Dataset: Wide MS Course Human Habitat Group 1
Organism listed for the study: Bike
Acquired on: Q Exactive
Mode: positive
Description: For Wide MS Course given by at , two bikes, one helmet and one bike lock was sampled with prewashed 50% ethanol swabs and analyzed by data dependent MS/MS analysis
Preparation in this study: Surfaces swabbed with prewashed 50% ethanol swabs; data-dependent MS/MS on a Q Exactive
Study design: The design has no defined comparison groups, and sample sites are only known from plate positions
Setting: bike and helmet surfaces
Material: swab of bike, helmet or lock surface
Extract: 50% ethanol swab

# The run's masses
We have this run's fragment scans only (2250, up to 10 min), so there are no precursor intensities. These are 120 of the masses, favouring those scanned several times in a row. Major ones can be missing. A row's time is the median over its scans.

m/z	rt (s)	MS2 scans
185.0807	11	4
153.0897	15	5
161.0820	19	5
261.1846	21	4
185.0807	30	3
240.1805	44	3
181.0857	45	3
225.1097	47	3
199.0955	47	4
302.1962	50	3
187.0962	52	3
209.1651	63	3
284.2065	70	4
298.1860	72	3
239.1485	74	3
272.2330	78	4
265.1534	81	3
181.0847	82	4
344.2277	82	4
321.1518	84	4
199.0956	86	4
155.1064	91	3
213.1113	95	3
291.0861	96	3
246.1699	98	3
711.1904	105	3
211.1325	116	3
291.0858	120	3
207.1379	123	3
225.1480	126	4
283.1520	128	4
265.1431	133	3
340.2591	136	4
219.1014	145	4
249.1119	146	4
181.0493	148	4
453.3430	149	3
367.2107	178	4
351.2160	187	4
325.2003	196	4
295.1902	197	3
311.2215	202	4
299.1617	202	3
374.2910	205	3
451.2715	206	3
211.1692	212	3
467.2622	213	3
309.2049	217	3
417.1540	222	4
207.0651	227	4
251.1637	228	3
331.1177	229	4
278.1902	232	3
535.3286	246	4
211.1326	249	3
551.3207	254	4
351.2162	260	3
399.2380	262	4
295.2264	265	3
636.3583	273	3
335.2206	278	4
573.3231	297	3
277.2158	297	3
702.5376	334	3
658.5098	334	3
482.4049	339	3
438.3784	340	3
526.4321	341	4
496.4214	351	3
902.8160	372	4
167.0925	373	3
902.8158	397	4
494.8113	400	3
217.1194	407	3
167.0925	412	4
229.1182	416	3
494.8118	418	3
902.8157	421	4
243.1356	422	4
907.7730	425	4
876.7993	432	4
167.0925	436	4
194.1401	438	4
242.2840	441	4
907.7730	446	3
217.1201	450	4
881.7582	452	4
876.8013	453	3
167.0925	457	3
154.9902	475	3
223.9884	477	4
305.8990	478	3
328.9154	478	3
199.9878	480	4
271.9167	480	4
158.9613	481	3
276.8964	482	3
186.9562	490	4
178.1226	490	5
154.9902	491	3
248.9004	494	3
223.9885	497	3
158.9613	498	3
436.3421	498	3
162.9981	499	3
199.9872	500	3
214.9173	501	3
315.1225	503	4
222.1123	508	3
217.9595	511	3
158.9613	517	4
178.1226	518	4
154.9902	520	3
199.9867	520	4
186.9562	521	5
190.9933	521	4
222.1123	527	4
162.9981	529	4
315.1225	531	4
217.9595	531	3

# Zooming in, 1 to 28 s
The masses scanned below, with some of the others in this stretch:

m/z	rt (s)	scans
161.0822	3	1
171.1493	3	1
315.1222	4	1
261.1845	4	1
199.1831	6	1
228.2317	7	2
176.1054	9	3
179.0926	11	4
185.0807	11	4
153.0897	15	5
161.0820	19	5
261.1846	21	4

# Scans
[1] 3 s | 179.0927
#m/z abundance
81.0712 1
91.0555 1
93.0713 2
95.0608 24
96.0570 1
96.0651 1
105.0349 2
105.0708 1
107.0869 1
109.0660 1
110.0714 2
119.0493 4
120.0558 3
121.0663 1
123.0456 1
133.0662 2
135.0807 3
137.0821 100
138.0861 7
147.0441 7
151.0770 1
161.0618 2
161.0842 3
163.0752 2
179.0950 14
C8H11N4O+; most likely C8H10N4O as [M+H]+. No structure assigned. This scan alone may not settle the call.
Peaks:
  m/z 95.0608 C5H7N2+ (C3H4N2O lost)
  m/z 137.0821 C6H9N4+ (C2H2O lost)
  m/z 179.0950 C8H11N4O+ (precursor)

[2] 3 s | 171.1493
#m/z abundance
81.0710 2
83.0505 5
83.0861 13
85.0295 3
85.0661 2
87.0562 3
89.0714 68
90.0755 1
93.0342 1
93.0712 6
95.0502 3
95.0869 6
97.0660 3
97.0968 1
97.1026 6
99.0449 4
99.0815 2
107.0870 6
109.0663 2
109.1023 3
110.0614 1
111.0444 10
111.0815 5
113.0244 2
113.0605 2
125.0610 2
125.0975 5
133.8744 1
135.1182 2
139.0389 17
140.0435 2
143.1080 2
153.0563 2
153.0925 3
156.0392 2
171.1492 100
C9H19N2O+; most likely C9H18N2O as [M+H]+. No structure assigned.
Structure candidates for C9H18N2O [M+H]+, most likely first:
  0.25 3-Cyclohexyl-1,1-dimethylurea, CN(C)C(=O)NC1CCCCC1
  0.05 1-Cyclohexyl-3-ethylurea, CCNC(=O)NC1CCCCC1
  0.70 other
Peaks:
  m/z 83.0861 C6H11+ (C3H8N2O lost)
  m/z 87.0562 C3H7N2O+ (C6H12 lost)
  m/z 89.0714 C3H9N2O+ (C6H10 lost)
  m/z 109.1023 C8H13+ (CH6N2O lost)
  m/z 111.0815 C7H11O+ (C2H8N2 lost)
  m/z 171.1492 C9H19N2O+ (precursor)

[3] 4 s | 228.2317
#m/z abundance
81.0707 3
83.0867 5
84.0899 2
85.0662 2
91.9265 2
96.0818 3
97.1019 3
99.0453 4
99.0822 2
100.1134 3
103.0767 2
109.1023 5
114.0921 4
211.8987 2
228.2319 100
Best ion formula, uncertain: C14H30NO+.

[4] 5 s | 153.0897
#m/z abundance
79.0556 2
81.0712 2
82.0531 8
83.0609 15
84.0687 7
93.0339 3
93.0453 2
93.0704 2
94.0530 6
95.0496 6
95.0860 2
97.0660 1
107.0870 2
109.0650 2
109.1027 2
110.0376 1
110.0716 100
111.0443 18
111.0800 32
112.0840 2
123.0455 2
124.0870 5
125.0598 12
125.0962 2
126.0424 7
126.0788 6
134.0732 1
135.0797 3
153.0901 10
C9H13O2+; most likely C9H12O2 as [M+H]+. No structure assigned.

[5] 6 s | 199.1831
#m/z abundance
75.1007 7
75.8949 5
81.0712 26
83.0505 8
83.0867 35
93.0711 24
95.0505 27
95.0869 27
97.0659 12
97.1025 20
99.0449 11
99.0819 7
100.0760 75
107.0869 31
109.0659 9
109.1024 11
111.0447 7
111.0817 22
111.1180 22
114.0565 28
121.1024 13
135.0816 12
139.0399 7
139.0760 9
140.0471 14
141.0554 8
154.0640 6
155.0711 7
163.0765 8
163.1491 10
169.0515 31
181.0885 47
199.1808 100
Unassigned.

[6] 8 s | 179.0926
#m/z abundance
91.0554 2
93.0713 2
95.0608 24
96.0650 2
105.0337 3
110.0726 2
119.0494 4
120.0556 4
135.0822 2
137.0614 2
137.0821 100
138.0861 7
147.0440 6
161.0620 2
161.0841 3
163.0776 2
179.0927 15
Best ion formula, uncertain: C8H11N4O+.
Peaks:
  m/z 95.0608 C5H7N2+ (C3H4N2O lost)
  m/z 137.0821 C6H9N4+ (C2H2O lost)
  m/z 179.0927 C8H11N4O+ (precursor)

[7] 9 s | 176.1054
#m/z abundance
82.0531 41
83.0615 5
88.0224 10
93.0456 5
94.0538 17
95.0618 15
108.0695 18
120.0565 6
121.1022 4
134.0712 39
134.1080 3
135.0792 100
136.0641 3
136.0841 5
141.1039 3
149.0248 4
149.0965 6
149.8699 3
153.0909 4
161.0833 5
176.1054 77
Low-mass fragments fit 149.0965 C10H13O+, 134.0712 C7H8N3+.

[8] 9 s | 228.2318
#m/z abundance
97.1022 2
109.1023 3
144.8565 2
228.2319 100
Ion formula C14H30NO+; adduct and structure open. This scan alone may not settle the call.
Peaks:
  m/z 97.1022 C7H13+
  m/z 109.1023 C8H13+
  m/z 228.2319 C14H30NO+ (precursor)

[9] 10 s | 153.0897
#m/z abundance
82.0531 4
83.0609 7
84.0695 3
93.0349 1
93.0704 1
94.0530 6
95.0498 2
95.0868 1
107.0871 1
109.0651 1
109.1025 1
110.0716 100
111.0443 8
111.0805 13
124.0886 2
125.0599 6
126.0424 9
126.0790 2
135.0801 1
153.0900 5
C9H13O2+; most likely C9H12O2 as [M+H]+. No structure assigned.

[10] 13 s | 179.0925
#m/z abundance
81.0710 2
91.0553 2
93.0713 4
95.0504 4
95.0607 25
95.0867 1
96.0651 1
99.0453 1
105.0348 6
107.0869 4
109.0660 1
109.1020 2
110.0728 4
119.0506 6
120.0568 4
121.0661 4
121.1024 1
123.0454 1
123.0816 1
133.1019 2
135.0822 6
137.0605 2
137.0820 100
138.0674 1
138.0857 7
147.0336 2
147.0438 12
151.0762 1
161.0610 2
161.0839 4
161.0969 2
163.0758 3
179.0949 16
Best ion formula, uncertain: C8H11N4O+. This scan alone may not settle the call.
Peaks:
  m/z 95.0607 C5H7N2+ (C3H4N2O lost)
  m/z 137.0820 C6H9N4+ (C2H2O lost)
  m/z 147.0438 C7H5N3O+•
  m/z 179.0949 C8H11N4O+ (precursor)

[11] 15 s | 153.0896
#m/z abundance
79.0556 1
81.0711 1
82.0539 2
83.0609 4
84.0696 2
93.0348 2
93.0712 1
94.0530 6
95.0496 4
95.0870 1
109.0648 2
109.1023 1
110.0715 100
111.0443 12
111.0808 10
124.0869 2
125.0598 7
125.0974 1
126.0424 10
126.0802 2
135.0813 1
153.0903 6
C9H13O2+; most likely C9H12O2 as [M+H]+. No structure assigned.

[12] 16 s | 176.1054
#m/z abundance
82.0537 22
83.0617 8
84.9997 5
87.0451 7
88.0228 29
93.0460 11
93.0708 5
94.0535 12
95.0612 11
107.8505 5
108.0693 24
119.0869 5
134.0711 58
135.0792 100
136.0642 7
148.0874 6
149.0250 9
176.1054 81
Low-mass fragments fit 134.0711 C7H8N3+.

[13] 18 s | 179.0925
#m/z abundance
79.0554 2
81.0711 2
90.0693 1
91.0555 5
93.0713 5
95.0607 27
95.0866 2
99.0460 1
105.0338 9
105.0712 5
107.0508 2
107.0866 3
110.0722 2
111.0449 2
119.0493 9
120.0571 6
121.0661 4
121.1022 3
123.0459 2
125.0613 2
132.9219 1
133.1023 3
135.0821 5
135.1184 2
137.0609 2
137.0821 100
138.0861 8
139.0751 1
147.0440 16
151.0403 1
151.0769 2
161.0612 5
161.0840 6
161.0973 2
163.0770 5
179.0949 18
Best ion formula, uncertain: C8H11N4O+. This scan alone may not settle the call.
Peaks:
  m/z 95.0607 C5H7N2+ (C3H4N2O lost)
  m/z 137.0821 C6H9N4+ (C2H2O lost)
  m/z 179.0949 C8H11N4O+ (precursor)

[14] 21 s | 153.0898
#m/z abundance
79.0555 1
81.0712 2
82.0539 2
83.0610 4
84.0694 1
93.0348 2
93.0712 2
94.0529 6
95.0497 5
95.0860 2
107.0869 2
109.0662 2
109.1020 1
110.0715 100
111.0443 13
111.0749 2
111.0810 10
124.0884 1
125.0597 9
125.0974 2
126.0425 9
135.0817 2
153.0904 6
C9H13O2+; most likely C9H12O2 as [M+H]+. No structure assigned.

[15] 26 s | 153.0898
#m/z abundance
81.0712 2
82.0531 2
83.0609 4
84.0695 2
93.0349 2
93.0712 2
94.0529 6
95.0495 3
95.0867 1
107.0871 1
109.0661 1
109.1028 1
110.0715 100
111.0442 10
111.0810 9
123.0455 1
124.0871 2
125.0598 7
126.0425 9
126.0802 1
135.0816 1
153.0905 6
C9H13O2+; most likely C9H12O2 as [M+H]+. No structure assigned.

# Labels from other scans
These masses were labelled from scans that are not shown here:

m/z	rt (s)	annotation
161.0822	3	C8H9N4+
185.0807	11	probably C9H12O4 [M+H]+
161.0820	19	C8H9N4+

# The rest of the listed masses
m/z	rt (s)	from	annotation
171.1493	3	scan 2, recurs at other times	probably C9H18N2O [M+H]+ (perhaps background, or a peak's tail)
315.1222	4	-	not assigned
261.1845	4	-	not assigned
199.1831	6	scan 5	not assigned
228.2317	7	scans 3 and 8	tentatively C14H30NO+
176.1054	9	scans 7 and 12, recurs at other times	not assigned (perhaps background, or a peak's tail)
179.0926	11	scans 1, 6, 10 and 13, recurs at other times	probably C8H10N4O [M+H]+ (perhaps background, or a peak's tail)
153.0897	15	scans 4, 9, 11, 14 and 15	probably C9H12O2 [M+H]+
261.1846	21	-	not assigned